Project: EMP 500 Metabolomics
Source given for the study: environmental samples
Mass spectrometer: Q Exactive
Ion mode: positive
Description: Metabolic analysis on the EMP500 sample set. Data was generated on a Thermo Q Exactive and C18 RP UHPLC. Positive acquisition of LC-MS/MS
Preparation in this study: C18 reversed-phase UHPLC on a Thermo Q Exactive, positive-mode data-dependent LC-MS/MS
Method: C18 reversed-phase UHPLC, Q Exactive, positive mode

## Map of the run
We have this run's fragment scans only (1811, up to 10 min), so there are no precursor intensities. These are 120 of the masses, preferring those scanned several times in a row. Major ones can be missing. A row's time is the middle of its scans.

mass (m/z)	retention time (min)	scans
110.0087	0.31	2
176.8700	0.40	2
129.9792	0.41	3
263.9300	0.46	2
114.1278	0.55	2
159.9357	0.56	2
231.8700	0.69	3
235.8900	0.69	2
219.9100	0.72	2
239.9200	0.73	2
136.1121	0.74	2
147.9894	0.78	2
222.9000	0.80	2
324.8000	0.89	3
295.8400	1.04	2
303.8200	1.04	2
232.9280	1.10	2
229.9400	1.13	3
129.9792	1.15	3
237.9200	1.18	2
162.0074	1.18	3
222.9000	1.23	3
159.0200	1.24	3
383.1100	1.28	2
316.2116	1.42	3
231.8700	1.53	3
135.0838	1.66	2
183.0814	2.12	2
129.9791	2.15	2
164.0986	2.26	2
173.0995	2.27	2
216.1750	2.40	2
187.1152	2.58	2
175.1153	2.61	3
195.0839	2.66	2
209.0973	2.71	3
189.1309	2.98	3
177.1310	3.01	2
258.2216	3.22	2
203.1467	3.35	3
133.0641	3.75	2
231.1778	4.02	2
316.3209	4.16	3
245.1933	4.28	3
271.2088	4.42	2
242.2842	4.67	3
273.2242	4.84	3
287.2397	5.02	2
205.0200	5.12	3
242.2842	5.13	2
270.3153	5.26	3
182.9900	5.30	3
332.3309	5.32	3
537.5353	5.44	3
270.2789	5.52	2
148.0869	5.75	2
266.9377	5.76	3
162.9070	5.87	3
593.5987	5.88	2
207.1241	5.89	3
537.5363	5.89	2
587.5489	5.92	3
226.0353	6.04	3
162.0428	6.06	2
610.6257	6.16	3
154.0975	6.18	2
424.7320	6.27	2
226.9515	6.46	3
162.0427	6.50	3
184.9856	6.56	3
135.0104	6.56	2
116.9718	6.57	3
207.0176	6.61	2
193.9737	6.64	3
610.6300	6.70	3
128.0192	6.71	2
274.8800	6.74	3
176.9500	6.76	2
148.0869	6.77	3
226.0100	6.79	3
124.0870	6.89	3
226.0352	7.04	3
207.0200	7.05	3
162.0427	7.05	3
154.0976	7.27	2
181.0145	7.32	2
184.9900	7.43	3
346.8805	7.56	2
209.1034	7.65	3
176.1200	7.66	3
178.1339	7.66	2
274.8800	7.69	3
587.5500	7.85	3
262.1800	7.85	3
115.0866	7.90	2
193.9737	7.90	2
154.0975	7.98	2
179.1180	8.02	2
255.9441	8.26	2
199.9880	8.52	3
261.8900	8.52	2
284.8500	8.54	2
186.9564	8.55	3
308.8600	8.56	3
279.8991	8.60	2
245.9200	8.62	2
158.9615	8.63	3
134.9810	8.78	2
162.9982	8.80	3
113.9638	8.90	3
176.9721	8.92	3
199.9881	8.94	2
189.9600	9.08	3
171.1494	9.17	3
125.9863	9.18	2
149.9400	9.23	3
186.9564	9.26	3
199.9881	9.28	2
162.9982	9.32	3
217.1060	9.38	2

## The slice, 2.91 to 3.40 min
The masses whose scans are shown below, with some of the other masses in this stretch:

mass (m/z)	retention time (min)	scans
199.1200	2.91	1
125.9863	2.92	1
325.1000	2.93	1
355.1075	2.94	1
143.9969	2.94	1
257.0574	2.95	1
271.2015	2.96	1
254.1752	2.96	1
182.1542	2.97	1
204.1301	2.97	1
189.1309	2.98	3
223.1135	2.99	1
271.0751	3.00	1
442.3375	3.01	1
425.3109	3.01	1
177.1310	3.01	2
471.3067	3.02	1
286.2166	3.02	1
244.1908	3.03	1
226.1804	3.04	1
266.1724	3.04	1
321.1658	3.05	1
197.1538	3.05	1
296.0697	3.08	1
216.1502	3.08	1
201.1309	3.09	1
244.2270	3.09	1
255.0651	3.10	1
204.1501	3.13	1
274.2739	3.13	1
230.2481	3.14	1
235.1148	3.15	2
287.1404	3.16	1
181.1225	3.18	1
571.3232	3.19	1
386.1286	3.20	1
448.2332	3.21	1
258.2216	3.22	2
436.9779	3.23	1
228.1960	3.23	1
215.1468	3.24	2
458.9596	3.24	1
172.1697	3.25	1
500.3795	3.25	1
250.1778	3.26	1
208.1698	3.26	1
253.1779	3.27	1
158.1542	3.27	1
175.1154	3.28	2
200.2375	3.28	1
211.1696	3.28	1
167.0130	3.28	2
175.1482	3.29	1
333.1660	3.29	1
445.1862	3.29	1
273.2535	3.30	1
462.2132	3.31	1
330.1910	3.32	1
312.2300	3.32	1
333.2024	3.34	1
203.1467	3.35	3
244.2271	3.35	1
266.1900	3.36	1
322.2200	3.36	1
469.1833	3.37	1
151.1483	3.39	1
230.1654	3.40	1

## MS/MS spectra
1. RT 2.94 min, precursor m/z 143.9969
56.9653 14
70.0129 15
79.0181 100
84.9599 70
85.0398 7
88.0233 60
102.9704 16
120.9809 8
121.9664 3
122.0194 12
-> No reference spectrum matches. Formula: undetermined. Small ions: 79.0181 C5H3O+.

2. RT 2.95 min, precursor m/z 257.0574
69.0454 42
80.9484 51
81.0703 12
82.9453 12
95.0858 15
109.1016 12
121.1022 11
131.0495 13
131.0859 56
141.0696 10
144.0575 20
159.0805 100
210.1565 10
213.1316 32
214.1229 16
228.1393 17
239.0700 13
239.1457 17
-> Best ion formula, uncertain: C11H14O5P+.
Peaks:
- 159.0805 C11H11O+
- 144.0575 C10H8O+•
- 141.0696 C11H9+
- 131.0859 C10H11+
- 131.0495 C9H7O+
- 121.1022 C9H13+
- 109.1016 C8H13+
- 95.0858 C7H11+
- 81.0703 C6H9+

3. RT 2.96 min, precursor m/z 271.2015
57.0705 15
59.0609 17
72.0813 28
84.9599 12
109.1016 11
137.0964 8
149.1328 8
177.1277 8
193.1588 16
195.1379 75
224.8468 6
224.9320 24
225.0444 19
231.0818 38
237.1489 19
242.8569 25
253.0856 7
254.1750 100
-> Likely formula C14H26N2O3 ([M+H]+, ion C14H27N2O3+). A better scan would help confirm this.
Peaks:
- 254.1750 C14H24NO3+
- 195.1379 C12H19O2+
- 193.1588 C13H21O+
- 177.1277 C12H17O+
- 149.1328 C11H17+
- 137.0964 C9H13O+
- 109.1016 C8H13+
- 72.0813 C4H10N+
- 59.0609 C2H7N2+
- 57.0705 C4H9+

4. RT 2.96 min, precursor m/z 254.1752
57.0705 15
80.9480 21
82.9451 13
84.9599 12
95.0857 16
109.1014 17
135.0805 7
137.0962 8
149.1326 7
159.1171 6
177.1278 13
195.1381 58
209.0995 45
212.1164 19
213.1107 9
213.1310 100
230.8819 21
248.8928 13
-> Elutes with scan 3, and together they fit one molecule, C14H26N2O3, as [M+H]+ there and [M+H-NH3]+ here. The ion is then C14H24NO3+.

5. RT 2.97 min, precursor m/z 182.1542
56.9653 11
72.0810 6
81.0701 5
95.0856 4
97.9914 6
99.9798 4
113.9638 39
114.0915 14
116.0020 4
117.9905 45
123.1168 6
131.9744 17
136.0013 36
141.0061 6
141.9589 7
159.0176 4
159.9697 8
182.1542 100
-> Best ion formula, uncertain: C11H20NO+. Some main peaks are unassigned, so the spectrum may be mixed.

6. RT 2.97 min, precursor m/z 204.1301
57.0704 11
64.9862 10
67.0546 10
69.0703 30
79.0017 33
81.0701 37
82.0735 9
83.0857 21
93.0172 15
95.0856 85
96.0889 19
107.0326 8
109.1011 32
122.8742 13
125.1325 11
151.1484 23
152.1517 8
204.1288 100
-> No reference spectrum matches. Formula: undetermined. Small ions: 125.1325 C9H17+.

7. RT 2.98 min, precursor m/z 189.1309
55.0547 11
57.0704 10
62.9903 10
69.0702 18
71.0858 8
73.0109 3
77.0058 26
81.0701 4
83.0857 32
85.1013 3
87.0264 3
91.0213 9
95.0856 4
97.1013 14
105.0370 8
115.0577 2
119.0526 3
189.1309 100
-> Likely formula C10H20OS ([M+H]+, ion C10H21OS+).
Peaks:
- 189.1309 precursor
- 119.0526 C5H11OS+
- 115.0577 C6H11S+
- 105.0370 C4H9OS+
- 97.1013 C7H13+
- 95.0856 C7H11+
- 91.0213 C3H7OS+
- 87.0264 C4H7S+
- 85.1013 C6H13+
- 83.0857 C6H11+
- 81.0701 C6H9+
- 77.0058 C2H5OS+
- 73.0109 C3H5S+
- 71.0858 C5H11+
- 69.0702 C5H9+
- 62.9903 CH3OS+
- 57.0704 C4H9+
- 55.0547 C4H7+

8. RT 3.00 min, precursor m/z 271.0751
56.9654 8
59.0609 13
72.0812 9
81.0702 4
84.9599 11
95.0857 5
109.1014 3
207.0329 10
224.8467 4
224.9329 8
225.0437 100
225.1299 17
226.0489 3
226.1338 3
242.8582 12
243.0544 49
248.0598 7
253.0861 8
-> Likely siloxane background ion.

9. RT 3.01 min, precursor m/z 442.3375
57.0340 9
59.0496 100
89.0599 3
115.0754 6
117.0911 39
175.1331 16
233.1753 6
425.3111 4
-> Likely PPG (7), CC(O)COC(C)COC(C)COC(C)COC(C)COC(C)COC(C)CO (C21H44O8, [M+NH4]+). Class: Organooxygen compounds.
Peaks:
- 425.3111 C21H45O8+
- 233.1753 C12H25O4+
- 175.1331 C9H19O3+
- 117.0911 C6H13O2+
- 115.0754 C6H11O2+
- 59.0496 C3H7O+
- 57.0340 C3H5O+
Chance of each structure for C21H44O8 [M+NH4]+:
- PPG (7), CC(O)COC(C)COC(C)COC(C)COC(C)COC(C)COC(C)CO, p=86%
- CC(O)COCC(C)OCC(C)OCC(C)OCC(C)OCC(C)OCC(C)O, p=3%
- something else, p=11%

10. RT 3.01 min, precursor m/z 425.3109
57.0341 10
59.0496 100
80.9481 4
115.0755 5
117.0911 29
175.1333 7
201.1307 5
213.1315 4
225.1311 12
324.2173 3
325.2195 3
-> Appears at about the same time as scan 9, and the two masses fit one molecule, C21H44O8, as [M+NH4]+ there and [M+H]+ here. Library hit: PPG (7); C21H44O8; [M+H]+; CC(O)COC(C)COC(C)COC(C)COC(C)COC(C)COC(C)CO. Isomers are not excluded. Belongs to Organooxygen compounds.
Peaks:
- 175.1333 C9H19O3+
- 117.0911 C6H13O2+
- 115.0755 C6H11O2+
- 59.0496 C3H7O+
- 57.0341 C3H5O+

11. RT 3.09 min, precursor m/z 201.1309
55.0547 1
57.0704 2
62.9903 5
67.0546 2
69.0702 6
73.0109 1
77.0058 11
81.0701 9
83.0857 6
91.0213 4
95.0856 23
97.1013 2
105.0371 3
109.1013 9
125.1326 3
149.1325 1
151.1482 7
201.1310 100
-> Ion formula C11H21OS+; adduct and structure open.
Peaks:
- 201.1310 precursor
- 151.1482 C11H19+
- 149.1325 C11H17+
- 125.1326 C9H17+
- 109.1013 C8H13+
- 105.0371 C4H9OS+
- 97.1013 C7H13+
- 95.0856 C7H11+
- 91.0213 C3H7OS+
- 83.0857 C6H11+
- 81.0701 C6H9+
- 77.0058 C2H5OS+
- 73.0109 C3H5S+
- 69.0702 C5H9+
- 67.0546 C5H7+
- 62.9903 CH3OS+
- 57.0704 C4H9+
- 55.0547 C4H7+

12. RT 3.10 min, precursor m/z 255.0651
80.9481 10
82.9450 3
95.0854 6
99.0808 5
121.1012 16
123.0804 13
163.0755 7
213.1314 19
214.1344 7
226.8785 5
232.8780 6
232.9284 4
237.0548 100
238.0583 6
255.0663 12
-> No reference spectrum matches. Tentative formulas, best first: C15H11O4+ 0.90. Top candidate: [M+H]+ of C15H10O4. Losses from the precursor: H2O to 237.0548.

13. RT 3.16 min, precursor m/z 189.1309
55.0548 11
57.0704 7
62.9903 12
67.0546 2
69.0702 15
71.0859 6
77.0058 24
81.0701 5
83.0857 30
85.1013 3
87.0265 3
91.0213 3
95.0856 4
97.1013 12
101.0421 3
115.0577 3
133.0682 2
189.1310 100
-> Likely formula C10H20OS ([M+H]+, ion C10H21OS+).
Peaks:
- 189.1310 precursor
- 133.0682 C6H13OS+
- 115.0577 C6H11S+
- 101.0421 C5H9S+
- 97.1013 C7H13+
- 95.0856 C7H11+
- 91.0213 C3H7OS+
- 87.0265 C4H7S+
- 85.1013 C6H13+
- 83.0857 C6H11+
- 81.0701 C6H9+
- 77.0058 C2H5OS+
- 71.0859 C5H11+
- 69.0702 C5H9+
- 67.0546 C5H7+
- 62.9903 CH3OS+
- 57.0704 C4H9+
- 55.0548 C4H7+

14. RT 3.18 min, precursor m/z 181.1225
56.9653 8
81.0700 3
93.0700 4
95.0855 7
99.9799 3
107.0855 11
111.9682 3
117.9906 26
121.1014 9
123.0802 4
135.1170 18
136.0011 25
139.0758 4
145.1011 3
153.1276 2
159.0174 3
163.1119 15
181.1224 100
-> Likely formula C11H16O2 ([M+H]+, ion C11H17O2+).
Peaks:
- 181.1224 precursor
- 163.1119 C11H15O+
- 153.1276 C10H17O+
- 145.1011 C11H13+
- 139.0758 C8H11O2+
- 135.1170 C10H15+
- 123.0802 C8H11O+
- 121.1014 C9H13+
- 107.0855 C8H11+
- 95.0855 C7H11+
- 93.0700 C7H9+
- 81.0700 C6H9+

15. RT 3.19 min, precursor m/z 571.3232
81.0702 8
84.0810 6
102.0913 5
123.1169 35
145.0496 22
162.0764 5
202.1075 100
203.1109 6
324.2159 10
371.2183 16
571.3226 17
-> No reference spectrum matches. Tentative formulas, best first: C28H47N2O10+ 0.10. Small ions: 123.1169 C9H15+, 84.0810 C5H10N+, 81.0702 C6H9+.

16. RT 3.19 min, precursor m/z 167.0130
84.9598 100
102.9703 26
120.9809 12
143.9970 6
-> Likely inorganic or metal-containing ion.

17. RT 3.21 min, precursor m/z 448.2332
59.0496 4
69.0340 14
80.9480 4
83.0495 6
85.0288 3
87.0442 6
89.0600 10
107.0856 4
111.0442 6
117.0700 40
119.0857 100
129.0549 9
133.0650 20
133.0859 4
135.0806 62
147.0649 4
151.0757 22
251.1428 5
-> Best ion formula, uncertain: C24H34NO7+.
Peaks:
- 251.1428 C18H19O+
- 151.0757 C9H11O2+
- 135.0806 C9H11O+
- 133.0650 C9H9O+
- 129.0549 C6H9O3+
- 119.0857 C9H11+
- 117.0700 C9H9+
- 111.0442 C6H7O2+
- 87.0442 C4H7O2+
- 83.0495 C5H7O+
- 69.0340 C4H5O+

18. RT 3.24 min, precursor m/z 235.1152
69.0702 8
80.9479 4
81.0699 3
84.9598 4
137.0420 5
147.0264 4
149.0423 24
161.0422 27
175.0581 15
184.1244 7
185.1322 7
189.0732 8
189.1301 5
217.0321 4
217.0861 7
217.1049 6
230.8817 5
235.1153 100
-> Ion formula C14H19OS+; adduct and structure open.
Peaks:
- 235.1153 precursor
- 217.1049 C14H17S+
- 189.0732 C12H13S+
- 185.1322 C14H17+
- 184.1244 C14H16+•
- 175.0581 C11H11S+
- 161.0422 C10H9S+
- 149.0423 C9H9S+
- 147.0264 C9H7S+
- 137.0420 C8H9S+
- 81.0699 C6H9+
- 69.0702 C5H9+

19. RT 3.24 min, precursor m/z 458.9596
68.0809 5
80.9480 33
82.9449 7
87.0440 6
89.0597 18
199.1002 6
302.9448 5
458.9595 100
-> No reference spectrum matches. Formula: undetermined. Small ions: 89.0597 C4H9O2+, 87.0440 C4H7O2+.

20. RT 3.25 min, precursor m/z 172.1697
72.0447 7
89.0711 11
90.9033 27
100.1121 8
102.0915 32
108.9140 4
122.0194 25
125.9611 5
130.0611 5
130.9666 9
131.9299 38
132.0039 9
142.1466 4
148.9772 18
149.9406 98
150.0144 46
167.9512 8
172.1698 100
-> Likely formula C10H21NO ([M+H]+, ion C10H22NO+). Some main peaks are unassigned, so the spectrum may be mixed.

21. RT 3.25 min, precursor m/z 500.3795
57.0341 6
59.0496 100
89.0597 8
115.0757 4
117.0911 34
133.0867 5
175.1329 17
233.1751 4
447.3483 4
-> Likely PPG (8), CC(O)COC(C)COC(C)COC(C)COC(C)COC(C)COC(C)COC(C)CO (C24H50O9, [M+NH4]+). Class: Organooxygen compounds.
Peaks:
- 233.1751 C12H25O4+
- 175.1329 C9H19O3+
- 133.0867 C6H13O3+
- 117.0911 C6H13O2+
- 115.0757 C6H11O2+
- 89.0597 C4H9O2+ (*COC(C)CO)
- 59.0496 C3H7O+
- 57.0341 C3H5O+
Chance of each structure for C24H50O9 [M+NH4]+:
- PPG (8), CC(O)COC(C)COC(C)COC(C)COC(C)COC(C)COC(C)COC(C)CO, p=72%
- CC(O)COC(C)COC(C)COC(C)COCC(C)OCC(C)OCC(C)OCC(C)O, p=6%
- something else, p=22%

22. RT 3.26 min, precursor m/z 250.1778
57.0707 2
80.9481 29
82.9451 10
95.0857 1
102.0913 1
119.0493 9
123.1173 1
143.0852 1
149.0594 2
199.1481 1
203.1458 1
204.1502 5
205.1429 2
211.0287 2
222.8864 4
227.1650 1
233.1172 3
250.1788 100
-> Ion formula C13H25NNaO2+; adduct and structure open. This ion alone may not settle the call.

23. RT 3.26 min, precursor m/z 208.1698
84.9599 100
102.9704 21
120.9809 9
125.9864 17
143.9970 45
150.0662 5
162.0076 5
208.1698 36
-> Ion formula C13H22NO+; adduct and structure open. This ion alone may not settle the call. Some main peaks are unassigned, so the spectrum may be mixed.

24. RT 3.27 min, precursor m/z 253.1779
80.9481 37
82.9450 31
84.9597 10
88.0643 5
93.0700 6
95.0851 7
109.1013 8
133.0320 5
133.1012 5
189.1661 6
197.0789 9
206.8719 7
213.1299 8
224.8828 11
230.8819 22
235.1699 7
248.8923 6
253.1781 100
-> Best ion formula, uncertain: C15H25O3+. This ion alone may not settle the call.

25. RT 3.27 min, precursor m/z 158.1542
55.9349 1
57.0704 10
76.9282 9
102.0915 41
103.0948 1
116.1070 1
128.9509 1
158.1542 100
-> Ion formula C9H20NO+; adduct and structure open. A better scan would help confirm this.
Peaks:
- 158.1542 precursor
- 102.0915 C5H12NO+
- 57.0704 C4H9+

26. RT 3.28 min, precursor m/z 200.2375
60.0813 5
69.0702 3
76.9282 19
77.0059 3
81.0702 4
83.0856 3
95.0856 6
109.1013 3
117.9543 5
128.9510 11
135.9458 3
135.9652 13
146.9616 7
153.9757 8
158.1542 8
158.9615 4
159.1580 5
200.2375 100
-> Best ion formula, uncertain: C13H30N+.

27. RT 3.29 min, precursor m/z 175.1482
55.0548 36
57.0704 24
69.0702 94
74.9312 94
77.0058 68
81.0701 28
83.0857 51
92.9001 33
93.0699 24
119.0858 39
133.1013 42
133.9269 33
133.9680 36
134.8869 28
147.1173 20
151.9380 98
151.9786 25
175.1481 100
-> Best ion formula, uncertain: C13H19+. May be an in-source fragment.

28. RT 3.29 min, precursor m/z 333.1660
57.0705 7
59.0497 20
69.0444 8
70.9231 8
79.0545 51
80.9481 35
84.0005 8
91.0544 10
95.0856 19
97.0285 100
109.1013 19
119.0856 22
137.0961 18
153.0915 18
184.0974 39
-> Best ion formula, uncertain: C17H26NaO5+. This ion alone may not settle the call.
Peaks:
- 153.0915 C9H13O2+
- 137.0961 C9H13O+
- 119.0856 C9H11+
- 109.1013 C8H13+
- 97.0285 C5H5O2+
- 95.0856 C7H11+
- 91.0544 C7H7+
- 79.0545 C6H7+
- 59.0497 C3H7O+
- 57.0705 C4H9+

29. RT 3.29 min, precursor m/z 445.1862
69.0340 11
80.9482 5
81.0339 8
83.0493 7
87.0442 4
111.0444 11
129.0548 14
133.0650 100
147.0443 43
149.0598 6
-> Ion formula C24H29O8+; adduct and structure open. A better scan would help confirm this.
Peaks:
- 149.0598 C9H9O2+
- 147.0443 C9H7O2+
- 133.0650 C9H9O+
- 129.0548 C6H9O3+
- 111.0444 C6H7O2+
- 87.0442 C4H7O2+
- 83.0493 C5H7O+
- 81.0339 C5H5O+
- 69.0340 C4H5O+

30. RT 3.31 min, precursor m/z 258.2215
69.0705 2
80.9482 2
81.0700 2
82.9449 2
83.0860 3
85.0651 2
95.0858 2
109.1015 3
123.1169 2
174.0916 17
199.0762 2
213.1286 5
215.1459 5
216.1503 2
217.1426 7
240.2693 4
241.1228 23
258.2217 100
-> Best ion formula, uncertain: C18H28N+. A better scan would help confirm this.

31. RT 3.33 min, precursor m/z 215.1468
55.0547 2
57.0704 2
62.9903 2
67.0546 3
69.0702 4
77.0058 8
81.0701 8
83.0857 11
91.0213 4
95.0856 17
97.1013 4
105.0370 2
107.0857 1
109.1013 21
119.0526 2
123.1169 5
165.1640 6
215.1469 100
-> Likely formula C12H22OS ([M+H]+, ion C12H23OS+).
Peaks:
- 215.1469 precursor
- 165.1640 C12H21+
- 123.1169 C9H15+
- 119.0526 C5H11OS+
- 109.1013 C8H13+
- 107.0857 C8H11+
- 105.0370 C4H9OS+
- 97.1013 C7H13+
- 95.0856 C7H11+
- 91.0213 C3H7OS+
- 83.0857 C6H11+
- 81.0701 C6H9+
- 77.0058 C2H5OS+
- 69.0702 C5H9+
- 67.0546 C5H7+
- 62.9903 CH3OS+
- 57.0704 C4H9+
- 55.0547 C4H7+

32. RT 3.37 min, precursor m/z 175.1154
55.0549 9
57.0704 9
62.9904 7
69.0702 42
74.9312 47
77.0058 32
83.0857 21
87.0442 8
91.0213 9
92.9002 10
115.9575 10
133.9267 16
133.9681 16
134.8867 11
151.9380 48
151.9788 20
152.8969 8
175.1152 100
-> Best ion formula, uncertain: C9H19OS+.

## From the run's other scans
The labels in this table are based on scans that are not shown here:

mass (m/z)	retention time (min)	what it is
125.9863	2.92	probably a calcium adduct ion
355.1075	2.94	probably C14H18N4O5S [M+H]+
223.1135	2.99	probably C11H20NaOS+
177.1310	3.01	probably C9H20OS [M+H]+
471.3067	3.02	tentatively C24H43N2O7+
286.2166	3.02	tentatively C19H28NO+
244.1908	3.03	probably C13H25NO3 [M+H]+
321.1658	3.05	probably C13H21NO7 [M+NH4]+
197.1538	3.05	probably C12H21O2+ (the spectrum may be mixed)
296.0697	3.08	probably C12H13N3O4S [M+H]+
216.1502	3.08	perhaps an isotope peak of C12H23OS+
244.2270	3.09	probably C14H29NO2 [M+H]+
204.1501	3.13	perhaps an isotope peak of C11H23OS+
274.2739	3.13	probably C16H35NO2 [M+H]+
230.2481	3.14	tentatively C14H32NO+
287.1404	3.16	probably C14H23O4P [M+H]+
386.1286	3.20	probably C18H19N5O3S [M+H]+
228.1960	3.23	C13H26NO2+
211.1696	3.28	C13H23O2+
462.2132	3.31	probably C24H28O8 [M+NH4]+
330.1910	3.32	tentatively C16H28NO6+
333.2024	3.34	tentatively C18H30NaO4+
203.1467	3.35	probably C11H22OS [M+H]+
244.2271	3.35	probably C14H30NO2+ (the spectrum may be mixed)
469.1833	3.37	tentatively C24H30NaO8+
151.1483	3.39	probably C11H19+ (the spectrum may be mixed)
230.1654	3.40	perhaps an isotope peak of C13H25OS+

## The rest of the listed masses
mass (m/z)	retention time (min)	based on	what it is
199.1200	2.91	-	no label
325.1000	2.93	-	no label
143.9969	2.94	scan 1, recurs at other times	no label (perhaps background, or a peak's tail)
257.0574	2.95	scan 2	tentatively C11H14O5P+
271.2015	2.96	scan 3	probably C14H26N2O3 [M+H]+
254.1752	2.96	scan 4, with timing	probably [M+H-NH3]+ of the molecule that gives 271.2015 (C14H26N2O3)
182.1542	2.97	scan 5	tentatively C11H20NO+ (the spectrum may be mixed)
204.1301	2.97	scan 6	no label
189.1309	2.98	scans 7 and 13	probably C10H20OS [M+H]+
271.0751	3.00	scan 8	probably a siloxane background ion
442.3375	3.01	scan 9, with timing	probably [M+NH4]+ of the molecule that gives 425.3109 (putatively PPG (7)), usually a lab contaminant
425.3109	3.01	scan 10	putatively PPG (7), C21H44O8 [M+H]+, usually a lab contaminant
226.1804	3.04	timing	probably [M+H-H2O]+ of the molecule that gives 244.1908 (C13H25NO3)
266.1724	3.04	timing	probably [M+Na]+ of the molecule that gives 244.1908 (C13H25NO3)
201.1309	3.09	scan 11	C11H21OS+
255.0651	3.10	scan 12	no label
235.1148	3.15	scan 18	C14H19OS+
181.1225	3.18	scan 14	probably C11H16O2 [M+H]+
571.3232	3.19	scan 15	no label
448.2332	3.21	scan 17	tentatively C24H34NO7+
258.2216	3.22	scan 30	tentatively C18H28N+
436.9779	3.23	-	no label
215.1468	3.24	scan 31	probably C12H22OS [M+H]+
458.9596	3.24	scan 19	no label
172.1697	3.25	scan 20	probably C10H21NO [M+H]+ (the spectrum may be mixed)
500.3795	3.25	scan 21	likely PPG (8), C24H50O9 [M+NH4]+, usually a lab contaminant
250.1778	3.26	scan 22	probably C13H25NNaO2+
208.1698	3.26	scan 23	probably C13H22NO+ (the spectrum may be mixed)
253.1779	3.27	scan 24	tentatively C15H25O3+
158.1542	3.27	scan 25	probably C9H20NO+
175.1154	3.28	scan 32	tentatively C9H19OS+
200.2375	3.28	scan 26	tentatively C13H30N+
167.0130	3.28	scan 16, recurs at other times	probably an inorganic or metal-containing ion (perhaps background, or a peak's tail)
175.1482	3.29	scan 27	tentatively C13H19+
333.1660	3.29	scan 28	tentatively C17H26NaO5+
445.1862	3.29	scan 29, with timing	probably [M+H]+ of the molecule that gives 462.2132 (C24H28O8)
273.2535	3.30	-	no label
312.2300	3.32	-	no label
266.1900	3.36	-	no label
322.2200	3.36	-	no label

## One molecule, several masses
- At 2.96 min, 2 masses probably come from one molecule, C14H26N2O3: 271.2015 [M+H]+ and 254.1752 [M+H-NH3]+.
- At 3.01 min, 2 masses probably come from one molecule, putatively PPG (7) (C21H44O8), usually a lab contaminant: 425.3109 [M+H]+ and 442.3375 [M+NH4]+.
- At 3.03 min, 3 masses probably come from one molecule, C13H25NO3: 244.1908 [M+H]+, 266.1724 [M+Na]+ and 226.1804 [M+H-H2O]+.
- At 3.31 min, 2 masses probably come from one molecule, C24H28O8: 462.2132 [M+NH4]+ and 445.1862 [M+H]+.